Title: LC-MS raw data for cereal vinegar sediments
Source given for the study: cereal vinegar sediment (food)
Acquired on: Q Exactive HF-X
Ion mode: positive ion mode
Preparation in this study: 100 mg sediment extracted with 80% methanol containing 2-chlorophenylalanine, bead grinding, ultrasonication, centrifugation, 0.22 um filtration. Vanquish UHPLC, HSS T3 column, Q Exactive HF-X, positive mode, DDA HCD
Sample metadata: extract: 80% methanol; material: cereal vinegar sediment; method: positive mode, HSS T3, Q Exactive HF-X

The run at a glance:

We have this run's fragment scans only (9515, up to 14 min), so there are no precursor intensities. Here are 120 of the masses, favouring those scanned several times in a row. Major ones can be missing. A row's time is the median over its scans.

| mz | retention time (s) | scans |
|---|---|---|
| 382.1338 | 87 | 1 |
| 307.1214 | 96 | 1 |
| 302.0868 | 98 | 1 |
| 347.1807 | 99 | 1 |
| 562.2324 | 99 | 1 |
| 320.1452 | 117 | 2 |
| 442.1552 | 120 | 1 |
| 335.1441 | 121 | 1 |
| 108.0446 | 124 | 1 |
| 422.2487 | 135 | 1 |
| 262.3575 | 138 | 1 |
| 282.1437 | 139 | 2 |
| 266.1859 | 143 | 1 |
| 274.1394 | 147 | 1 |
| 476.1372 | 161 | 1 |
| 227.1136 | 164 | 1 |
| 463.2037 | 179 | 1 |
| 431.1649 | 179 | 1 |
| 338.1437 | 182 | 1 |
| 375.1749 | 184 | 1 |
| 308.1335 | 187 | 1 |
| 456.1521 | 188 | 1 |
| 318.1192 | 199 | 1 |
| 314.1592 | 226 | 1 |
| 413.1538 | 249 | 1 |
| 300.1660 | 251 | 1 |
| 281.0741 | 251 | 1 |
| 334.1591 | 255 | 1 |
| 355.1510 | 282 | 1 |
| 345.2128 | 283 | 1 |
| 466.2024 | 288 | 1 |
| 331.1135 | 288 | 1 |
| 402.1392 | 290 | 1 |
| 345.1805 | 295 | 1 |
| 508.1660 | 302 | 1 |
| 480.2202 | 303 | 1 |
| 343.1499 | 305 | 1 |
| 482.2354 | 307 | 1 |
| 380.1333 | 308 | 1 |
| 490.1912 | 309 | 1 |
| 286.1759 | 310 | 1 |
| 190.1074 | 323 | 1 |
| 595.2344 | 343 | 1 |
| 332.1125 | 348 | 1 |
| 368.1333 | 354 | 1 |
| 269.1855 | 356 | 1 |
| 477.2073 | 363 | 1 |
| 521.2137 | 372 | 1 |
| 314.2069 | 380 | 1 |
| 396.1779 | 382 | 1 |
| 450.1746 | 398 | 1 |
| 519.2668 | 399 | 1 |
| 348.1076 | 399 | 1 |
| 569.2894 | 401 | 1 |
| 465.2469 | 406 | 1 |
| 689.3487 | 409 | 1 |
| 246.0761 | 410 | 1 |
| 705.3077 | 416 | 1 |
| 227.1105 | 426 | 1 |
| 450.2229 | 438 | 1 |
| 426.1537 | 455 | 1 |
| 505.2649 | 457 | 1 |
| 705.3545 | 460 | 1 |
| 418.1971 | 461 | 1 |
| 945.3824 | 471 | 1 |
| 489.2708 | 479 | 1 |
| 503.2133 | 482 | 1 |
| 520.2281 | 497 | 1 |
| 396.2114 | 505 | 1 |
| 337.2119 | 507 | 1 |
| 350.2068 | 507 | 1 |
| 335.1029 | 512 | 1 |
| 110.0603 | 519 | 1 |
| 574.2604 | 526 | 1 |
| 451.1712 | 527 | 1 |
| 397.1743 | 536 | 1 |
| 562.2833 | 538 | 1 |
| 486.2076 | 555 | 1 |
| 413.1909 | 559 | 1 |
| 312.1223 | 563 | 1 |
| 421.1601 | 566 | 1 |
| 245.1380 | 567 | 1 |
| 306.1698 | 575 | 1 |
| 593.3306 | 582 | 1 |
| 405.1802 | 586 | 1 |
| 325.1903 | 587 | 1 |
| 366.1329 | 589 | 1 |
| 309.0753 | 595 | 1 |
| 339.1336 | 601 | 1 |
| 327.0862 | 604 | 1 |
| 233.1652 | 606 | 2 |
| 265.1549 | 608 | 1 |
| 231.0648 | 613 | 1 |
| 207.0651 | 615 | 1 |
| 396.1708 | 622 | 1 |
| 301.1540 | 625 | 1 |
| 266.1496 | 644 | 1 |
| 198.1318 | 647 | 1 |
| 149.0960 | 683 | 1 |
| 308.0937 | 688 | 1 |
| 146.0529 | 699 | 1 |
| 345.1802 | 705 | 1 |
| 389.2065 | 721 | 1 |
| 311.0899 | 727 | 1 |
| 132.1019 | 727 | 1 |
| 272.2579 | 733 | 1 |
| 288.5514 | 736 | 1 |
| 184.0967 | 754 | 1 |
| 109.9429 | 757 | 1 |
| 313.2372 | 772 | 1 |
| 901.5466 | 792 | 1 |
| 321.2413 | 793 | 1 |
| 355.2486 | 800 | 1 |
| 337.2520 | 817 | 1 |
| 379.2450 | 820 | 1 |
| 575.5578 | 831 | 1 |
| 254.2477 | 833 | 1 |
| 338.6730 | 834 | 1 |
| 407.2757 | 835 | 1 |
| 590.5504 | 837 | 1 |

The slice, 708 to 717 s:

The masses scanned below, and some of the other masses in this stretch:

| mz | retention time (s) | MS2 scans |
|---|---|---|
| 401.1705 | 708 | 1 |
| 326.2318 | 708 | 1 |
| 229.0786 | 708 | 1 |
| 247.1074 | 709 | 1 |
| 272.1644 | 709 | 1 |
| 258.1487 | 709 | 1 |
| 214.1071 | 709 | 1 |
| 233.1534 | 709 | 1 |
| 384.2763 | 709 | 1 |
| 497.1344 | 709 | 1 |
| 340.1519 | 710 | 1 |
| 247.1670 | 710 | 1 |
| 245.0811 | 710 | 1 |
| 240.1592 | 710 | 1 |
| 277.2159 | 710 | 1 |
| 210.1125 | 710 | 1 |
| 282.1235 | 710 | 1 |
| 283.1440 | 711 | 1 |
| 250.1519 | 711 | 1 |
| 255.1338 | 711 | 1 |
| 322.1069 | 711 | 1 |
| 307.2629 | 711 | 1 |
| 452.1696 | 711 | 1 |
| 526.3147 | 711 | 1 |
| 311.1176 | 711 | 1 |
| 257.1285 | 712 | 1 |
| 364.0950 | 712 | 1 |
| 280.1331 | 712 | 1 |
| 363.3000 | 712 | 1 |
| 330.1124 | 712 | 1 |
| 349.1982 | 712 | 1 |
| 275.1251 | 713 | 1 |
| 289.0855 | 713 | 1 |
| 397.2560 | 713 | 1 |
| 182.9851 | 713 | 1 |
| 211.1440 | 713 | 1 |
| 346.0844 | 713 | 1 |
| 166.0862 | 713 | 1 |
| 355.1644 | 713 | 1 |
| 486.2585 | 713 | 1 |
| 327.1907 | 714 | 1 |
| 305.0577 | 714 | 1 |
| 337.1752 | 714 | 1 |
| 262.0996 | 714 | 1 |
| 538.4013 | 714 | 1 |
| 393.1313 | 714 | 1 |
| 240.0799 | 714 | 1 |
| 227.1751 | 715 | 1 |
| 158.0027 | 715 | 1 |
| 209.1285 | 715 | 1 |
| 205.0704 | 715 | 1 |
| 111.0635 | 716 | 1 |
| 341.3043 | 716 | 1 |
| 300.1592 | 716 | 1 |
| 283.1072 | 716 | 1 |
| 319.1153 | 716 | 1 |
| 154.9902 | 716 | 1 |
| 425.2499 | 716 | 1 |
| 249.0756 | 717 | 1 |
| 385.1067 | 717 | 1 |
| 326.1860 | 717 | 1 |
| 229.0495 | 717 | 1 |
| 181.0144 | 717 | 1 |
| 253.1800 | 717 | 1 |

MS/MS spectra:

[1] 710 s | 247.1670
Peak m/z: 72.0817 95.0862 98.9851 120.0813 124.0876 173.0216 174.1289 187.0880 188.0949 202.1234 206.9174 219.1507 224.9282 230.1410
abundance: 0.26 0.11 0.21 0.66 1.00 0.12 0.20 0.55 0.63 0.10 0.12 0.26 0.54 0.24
The ion at 124.0876 would be the monomer if this is a proton-bound dimer. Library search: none. No formula scored well. Losses from the precursor: NH3 to 230.1410, C3H9N to 188.0949. Low-mass fragments fit 124.0876 C6H10N3+, 95.0862 C7H11+, 72.0817 C4H10N+.

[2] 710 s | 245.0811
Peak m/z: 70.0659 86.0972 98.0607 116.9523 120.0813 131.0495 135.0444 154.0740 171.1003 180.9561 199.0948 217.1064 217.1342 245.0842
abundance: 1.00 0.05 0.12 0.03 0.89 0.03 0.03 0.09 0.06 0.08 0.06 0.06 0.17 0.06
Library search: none. No formula scored well. Low-mass fragments fit 98.0607 C5H8NO+, 70.0659 C4H8N+. Possible markers: 70.0659 (proline immonium).

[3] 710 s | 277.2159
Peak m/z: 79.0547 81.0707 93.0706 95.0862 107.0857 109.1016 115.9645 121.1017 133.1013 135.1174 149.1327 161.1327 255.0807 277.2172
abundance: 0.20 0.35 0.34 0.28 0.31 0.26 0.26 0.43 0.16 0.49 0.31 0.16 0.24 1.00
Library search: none. No formula scored well. Low-mass fragments fit 161.1327 C12H17+, 149.1327 C11H17+, 135.1174 C10H15+, 133.1013 C10H13+, 121.1017 C9H13+, 109.1016 C8H13+, 107.0857 C8H11+, 95.0862 C7H11+, 93.0706 C7H9+, 81.0707 C6H9+, 79.0547 C6H7+.

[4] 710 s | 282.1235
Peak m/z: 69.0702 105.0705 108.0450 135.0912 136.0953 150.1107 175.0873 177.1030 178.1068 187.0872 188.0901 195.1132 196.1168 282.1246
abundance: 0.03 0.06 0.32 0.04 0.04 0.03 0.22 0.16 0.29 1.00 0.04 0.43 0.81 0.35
Best ion formula, uncertain: C16H16N3O2+. Confidence 0.65.
Fragment ions: 105.0705 C8H9+ | 108.0450 C6H6NO+ | 175.0873 C10H11N2O+ | 177.1030 C10H13N2O+ | 187.0872 C11H11N2O+ | 282.1246 precursor

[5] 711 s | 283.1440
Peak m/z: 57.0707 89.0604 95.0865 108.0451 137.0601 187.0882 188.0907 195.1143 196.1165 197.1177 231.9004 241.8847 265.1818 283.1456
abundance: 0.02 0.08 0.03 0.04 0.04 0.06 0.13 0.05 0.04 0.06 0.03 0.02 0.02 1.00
Best ion formula, uncertain: C17H19N2O2+. Another ion of the same compound would help confirm this. Confidence 0.64.
Fragment ions: 57.0707 C4H9+ | 95.0865 C7H11+ | 108.0451 C6H6NO+ | 137.0601 C8H9O2+ | 187.0882 C11H11N2O+ | 195.1143 C10H15N2O2+ | 283.1456 precursor

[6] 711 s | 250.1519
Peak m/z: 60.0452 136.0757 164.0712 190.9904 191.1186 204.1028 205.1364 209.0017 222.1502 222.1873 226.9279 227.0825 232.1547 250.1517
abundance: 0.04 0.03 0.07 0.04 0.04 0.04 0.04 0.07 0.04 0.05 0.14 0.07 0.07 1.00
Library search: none. No formula scored well. Low-mass fragments fit 60.0452 C2H6NO+.

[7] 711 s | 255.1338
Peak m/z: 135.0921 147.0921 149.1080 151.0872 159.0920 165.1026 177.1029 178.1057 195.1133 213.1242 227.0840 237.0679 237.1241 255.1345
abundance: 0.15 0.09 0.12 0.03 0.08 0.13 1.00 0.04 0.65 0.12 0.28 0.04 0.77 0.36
Likely formula C12H18N2O4 ([M+H]+, ion C12H19N2O4+). Confidence 0.95.
Fragment ions: 135.0921 C8H11N2+ | 147.0921 C9H11N2+ | 149.1080 C9H13N2+ | 159.0920 C10H11N2+ | 165.1026 C9H13N2O+ | 177.1029 C10H13N2O+ | 195.1133 C10H15N2O2+ | 213.1242 C10H17N2O3+ | 237.1241 C12H17N2O3+ | 255.1345 precursor

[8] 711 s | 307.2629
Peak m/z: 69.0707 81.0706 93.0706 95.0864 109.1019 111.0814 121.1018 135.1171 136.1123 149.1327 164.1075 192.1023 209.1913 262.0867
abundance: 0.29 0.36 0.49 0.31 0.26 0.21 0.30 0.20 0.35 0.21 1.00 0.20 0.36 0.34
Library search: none. No formula scored well. Low-mass fragments fit 149.1327 C11H17+, 135.1171 C10H15+, 121.1018 C9H13+, 111.0814 C7H11O+, 109.1019 C8H13+, 95.0864 C7H11+, 93.0706 C7H9+, 81.0706 C6H9+, 69.0707 C5H9+.

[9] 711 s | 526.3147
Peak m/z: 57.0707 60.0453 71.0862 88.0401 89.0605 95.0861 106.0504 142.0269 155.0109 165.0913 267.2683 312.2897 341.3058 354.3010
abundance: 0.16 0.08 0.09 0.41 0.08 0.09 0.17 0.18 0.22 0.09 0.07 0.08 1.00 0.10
Tentatively the lipid LPS 18:0 (C24H48NO9P, [M+H]+). Confidence 0.65.
Fragment ions: 57.0707 C4H9+ | 60.0453 C2H6NO+ | 71.0862 C5H11+ | 88.0401 C3H6NO2+ | 89.0605 C4H9O2+ | 95.0861 C7H11+ | 106.0504 C3H8NO3+ | 142.0269 C2H9NO4P+ | 155.0109 C3H8O5P+ | 165.0913 C10H13O2+ | 341.3058 C21H41O3+ | 354.3010 C21H40NO3+

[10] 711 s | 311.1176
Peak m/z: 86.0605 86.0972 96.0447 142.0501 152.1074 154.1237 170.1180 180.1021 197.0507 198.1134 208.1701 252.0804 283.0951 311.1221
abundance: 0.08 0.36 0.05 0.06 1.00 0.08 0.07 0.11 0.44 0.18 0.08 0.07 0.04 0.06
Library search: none. No formula scored well. Low-mass fragments fit 154.1237 C9H16NO+, 152.1074 C9H14NO+, 142.0501 C6H8NO3+, 86.0972 C5H12N+, 86.0605 C4H8NO+. Possible markers: 86.0972 (leucine or isoleucine immonium).

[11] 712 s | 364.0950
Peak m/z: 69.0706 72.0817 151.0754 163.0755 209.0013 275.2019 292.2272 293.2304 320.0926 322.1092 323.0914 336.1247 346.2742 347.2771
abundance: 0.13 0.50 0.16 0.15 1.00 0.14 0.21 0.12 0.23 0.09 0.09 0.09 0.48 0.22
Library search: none. No formula scored well. Low-mass fragments fit 72.0817 C4H10N+, 69.0706 C5H9+.

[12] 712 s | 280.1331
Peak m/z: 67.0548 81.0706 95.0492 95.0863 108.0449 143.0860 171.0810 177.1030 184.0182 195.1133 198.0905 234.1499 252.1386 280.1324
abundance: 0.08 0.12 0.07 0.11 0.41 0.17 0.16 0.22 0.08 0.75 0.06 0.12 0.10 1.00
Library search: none. No formula scored well. Losses from the precursor: CO to 252.1386. Low-mass fragments fit 143.0860 C11H11+, 108.0449 C6H6NO+, 95.0863 C7H11+, 95.0492 C6H7O+, 81.0706 C6H9+, 67.0548 C5H7+.

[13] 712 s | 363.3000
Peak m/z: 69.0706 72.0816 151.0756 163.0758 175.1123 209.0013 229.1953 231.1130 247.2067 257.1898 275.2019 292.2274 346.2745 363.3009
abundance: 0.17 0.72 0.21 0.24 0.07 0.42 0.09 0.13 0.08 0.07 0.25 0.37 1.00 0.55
Likely formula C22H38N2O2 ([M+H]+, ion C22H39N2O2+). Confidence 0.78.
Fragment ions: 69.0706 C5H9+ | 72.0816 C4H10N+ | 151.0756 C9H11O2+ | 163.0758 C10H11O2+ | 175.1123 C12H15O+ | 229.1953 C17H25+ | 247.2067 C17H27O+ | 275.2019 C18H27O2+ | 292.2274 C18H30NO2+ | 346.2745 C22H36NO2+ | 363.3009 precursor

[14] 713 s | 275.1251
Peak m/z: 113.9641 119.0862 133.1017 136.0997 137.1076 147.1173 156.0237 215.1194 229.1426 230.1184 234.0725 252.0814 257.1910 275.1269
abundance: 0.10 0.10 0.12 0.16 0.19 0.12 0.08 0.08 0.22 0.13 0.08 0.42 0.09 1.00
Best ion formula, uncertain: C14H20NaO4+. Another ion of the same compound would help confirm this.

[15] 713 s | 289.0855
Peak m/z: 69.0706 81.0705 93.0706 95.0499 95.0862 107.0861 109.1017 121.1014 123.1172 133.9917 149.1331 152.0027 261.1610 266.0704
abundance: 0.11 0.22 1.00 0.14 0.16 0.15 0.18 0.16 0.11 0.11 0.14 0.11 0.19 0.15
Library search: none. No formula scored well. Low-mass fragments fit 149.1331 C11H17+, 123.1172 C9H15+, 121.1014 C9H13+, 109.1017 C8H13+, 107.0861 C8H11+, 95.0862 C7H11+, 95.0499 C6H7O+, 93.0706 C7H9+, 81.0705 C6H9+, 69.0706 C5H9+.

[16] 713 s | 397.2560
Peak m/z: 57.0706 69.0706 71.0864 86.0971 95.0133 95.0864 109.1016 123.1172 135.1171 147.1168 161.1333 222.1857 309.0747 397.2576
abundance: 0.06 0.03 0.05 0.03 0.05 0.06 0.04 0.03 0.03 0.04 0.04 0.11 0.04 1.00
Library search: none. No formula scored well. Low-mass fragments fit 161.1333 C12H17+, 135.1171 C10H15+, 123.1172 C9H15+, 109.1016 C8H13+, 95.0864 C7H11+, 95.0133 C5H3O2+, 86.0971 C5H12N+, 71.0864 C5H11+, 69.0706 C5H9+, 57.0706 C4H9+. Possible markers: 86.0971 (leucine or isoleucine immonium).

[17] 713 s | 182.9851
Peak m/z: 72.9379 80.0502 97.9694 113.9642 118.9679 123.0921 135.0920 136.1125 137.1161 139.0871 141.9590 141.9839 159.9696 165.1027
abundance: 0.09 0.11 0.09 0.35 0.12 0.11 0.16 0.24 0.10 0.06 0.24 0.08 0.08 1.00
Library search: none. No formula scored well.

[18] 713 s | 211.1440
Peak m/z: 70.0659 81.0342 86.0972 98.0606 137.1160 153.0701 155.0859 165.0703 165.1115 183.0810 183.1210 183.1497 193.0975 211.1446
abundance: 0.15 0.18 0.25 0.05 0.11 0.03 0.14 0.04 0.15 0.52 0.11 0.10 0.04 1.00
Likely formula C11H18N2O2 ([M+H]+, ion C11H19N2O2+).

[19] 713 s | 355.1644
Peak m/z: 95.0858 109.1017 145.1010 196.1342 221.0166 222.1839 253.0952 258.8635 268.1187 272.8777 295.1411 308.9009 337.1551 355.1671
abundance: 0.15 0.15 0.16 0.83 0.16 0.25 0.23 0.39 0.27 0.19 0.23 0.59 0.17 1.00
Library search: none. No formula scored well. Losses from the precursor: H2O to 337.1551. Low-mass fragments fit 109.1017 C8H13+, 95.0858 C7H11+.

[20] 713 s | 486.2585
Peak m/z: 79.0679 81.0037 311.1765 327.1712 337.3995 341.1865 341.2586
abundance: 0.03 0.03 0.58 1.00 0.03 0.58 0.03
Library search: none. Tentative formulas, best first: C22H42NNaO7P+, score 0.38.

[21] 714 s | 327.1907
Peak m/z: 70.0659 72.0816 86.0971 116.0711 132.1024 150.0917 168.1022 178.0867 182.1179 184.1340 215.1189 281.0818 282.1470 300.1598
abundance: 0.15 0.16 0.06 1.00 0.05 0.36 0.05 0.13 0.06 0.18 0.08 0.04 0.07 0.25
Best ion formula, uncertain: C16H27N2O5+. Confidence 0.56.
Fragment ions: 70.0659 C4H8N+ | 72.0816 C4H10N+ | 86.0971 C5H12N+ | 116.0711 C5H10NO2+ | 132.1024 C6H14NO2+ | 150.0917 C9H12NO+ | 168.1022 C9H14NO2+ | 178.0867 C10H12NO2+ | 182.1179 C10H16NO2+ | 184.1340 C10H18NO2+ | 215.1189 C13H15N2O+

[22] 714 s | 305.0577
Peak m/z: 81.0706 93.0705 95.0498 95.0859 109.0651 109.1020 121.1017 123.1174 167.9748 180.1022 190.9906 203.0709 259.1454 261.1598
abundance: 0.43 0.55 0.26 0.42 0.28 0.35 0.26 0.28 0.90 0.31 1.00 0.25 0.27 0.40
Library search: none. No formula scored well. Low-mass fragments fit 109.0651 C7H9O+, 95.0859 C7H11+, 95.0498 C6H7O+, 93.0705 C7H9+, 81.0706 C6H9+.

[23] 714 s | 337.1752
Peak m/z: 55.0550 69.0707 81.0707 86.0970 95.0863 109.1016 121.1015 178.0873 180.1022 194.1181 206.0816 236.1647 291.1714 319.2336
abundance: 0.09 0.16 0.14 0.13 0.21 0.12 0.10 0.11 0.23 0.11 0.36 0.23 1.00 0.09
Likely formula C17H24N2O5 ([M+H]+, ion C17H25N2O5+). Confidence 0.82.
Fragment ions: 55.0550 C4H7+ | 69.0707 C5H9+ | 81.0707 C6H9+ | 86.0970 C5H12N+ | 95.0863 C7H11+ | 109.1016 C8H13+ | 121.1015 C9H13+ | 178.0873 C10H12NO2+ | 180.1022 C10H14NO2+ | 194.1181 C11H16NO2+ | 206.0816 C11H12NO3+ | 236.1647 C14H22NO2+ | 291.1714 C16H23N2O3+

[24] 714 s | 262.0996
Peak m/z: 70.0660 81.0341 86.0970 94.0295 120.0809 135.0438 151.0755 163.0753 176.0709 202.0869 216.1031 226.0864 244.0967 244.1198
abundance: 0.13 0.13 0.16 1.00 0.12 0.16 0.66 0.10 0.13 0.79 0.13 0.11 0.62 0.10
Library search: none. No formula scored well. Low-mass fragments fit 120.0809 C8H10N+, 94.0295 C5H4NO+, 81.0341 C5H5O+, 70.0660 C4H8N+.

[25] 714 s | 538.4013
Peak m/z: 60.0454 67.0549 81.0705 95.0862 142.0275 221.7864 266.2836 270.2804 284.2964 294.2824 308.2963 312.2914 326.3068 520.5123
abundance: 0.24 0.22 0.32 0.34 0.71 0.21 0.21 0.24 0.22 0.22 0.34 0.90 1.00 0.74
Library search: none. No formula scored well. Low-mass fragments fit 95.0862 C7H11+, 81.0705 C6H9+, 67.0549 C5H7+.

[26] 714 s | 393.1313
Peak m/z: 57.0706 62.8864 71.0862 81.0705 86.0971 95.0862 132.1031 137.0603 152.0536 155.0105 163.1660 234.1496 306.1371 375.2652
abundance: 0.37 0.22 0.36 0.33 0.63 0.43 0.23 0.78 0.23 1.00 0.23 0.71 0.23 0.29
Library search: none. No formula scored well. Low-mass fragments fit 95.0862 C7H11+, 86.0971 C5H12N+, 81.0705 C6H9+, 71.0862 C5H11+, 57.0706 C4H9+. Possible markers: 86.0971 (leucine or isoleucine immonium).

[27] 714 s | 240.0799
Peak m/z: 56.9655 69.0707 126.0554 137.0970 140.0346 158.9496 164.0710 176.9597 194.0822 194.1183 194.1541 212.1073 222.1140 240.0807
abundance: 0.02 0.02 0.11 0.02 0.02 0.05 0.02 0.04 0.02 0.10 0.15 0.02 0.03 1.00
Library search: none. No formula scored well. Low-mass fragments fit 137.0970 C9H13O+, 126.0554 C6H8NO2+, 69.0707 C5H9+.

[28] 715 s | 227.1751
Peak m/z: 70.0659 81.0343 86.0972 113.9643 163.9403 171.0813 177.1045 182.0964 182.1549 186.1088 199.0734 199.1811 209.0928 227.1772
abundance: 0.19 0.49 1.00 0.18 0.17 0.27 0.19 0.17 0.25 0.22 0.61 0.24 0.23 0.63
Best ion formula, uncertain: C12H23N2O2+.

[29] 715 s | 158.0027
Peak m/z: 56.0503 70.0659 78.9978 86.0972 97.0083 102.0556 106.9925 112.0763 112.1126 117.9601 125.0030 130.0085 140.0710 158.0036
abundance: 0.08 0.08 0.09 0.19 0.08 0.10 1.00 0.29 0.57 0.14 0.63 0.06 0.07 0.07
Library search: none. No formula scored well.

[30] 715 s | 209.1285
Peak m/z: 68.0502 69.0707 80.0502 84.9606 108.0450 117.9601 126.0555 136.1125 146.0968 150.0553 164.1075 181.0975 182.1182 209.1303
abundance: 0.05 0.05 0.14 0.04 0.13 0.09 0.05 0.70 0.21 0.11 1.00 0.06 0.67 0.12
Composition C11H17N2O2+; not identified further. Confidence 0.95.
Fragment ions: 68.0502 C4H6N+ | 69.0707 C5H9+ | 80.0502 C5H6N+ | 108.0450 C6H6NO+ | 126.0555 C6H8NO2+ | 136.1125 C9H14N+ | 146.0968 C10H12N+ | 150.0553 C8H8NO2+ | 164.1075 C10H14NO+ | 181.0975 C9H13N2O2+ | 182.1182 C10H16NO2+ | 209.1303 precursor

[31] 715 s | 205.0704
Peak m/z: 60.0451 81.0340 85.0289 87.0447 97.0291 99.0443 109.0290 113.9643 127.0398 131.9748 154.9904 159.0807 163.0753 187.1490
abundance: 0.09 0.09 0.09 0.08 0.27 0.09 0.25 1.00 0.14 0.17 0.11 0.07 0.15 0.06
Likely formula C8H12O6 ([M+H]+, ion C8H13O6+).

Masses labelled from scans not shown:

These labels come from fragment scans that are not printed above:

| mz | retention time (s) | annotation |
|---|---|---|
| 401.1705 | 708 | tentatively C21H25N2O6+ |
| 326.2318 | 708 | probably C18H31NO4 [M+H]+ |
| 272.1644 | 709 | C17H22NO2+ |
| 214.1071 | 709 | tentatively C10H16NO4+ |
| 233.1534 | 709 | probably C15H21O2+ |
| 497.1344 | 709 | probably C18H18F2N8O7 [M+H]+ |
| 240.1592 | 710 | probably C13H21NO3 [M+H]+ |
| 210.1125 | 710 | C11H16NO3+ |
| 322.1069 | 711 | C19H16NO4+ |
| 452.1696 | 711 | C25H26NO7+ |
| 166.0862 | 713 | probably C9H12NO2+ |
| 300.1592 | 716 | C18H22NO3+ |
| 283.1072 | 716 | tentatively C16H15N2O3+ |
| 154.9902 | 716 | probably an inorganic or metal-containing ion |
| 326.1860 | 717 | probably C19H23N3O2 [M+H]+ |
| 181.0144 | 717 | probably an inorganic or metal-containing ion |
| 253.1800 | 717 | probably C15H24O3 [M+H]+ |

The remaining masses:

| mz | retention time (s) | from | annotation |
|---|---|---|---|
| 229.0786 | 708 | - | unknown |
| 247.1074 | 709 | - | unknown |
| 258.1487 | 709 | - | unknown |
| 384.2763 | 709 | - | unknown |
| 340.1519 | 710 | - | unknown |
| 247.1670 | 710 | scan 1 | unknown |
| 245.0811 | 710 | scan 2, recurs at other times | unknown (perhaps background, or a peak's tail) |
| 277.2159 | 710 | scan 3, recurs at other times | unknown (perhaps background, or a peak's tail) |
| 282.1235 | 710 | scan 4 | tentatively C16H16N3O2+ |
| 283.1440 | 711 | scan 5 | tentatively C17H19N2O2+ |
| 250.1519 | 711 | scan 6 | unknown |
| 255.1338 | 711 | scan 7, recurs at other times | probably C12H18N2O4 [M+H]+ (perhaps background, or a peak's tail) |
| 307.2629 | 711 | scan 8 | unknown |
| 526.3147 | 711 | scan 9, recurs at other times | tentatively LPS 18:0, C24H48NO9P [M+H]+ (perhaps background, or a peak's tail) |
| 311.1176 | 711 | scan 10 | unknown |
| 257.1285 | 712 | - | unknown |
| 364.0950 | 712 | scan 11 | unknown |
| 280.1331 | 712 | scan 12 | unknown |
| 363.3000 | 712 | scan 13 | probably C22H38N2O2 [M+H]+ |
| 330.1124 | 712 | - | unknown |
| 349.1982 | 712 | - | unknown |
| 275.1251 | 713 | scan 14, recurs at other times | tentatively C14H20NaO4+ (perhaps background, or a peak's tail) |
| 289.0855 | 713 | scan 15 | unknown |
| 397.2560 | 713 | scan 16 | unknown |
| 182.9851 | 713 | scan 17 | unknown |
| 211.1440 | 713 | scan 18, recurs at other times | probably C11H18N2O2 [M+H]+ (perhaps background, or a peak's tail) |
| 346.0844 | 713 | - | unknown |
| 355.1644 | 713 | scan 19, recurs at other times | unknown (perhaps background, or a peak's tail) |
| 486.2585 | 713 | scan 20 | unknown |
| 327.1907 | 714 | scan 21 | tentatively C16H27N2O5+ |
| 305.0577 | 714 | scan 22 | unknown |
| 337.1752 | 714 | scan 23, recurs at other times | probably C17H24N2O5 [M+H]+ (perhaps background, or a peak's tail) |
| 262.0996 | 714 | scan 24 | unknown |
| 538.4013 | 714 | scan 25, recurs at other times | unknown (perhaps background, or a peak's tail) |
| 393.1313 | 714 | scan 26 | unknown |
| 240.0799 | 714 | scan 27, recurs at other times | unknown (perhaps background, or a peak's tail) |
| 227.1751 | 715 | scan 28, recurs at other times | tentatively C12H23N2O2+ (perhaps background, or a peak's tail) |
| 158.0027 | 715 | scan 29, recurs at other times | unknown (perhaps background, or a peak's tail) |
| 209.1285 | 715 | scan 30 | C11H17N2O2+ |
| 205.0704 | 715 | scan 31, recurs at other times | probably C8H12O6 [M+H]+ (perhaps background, or a peak's tail) |
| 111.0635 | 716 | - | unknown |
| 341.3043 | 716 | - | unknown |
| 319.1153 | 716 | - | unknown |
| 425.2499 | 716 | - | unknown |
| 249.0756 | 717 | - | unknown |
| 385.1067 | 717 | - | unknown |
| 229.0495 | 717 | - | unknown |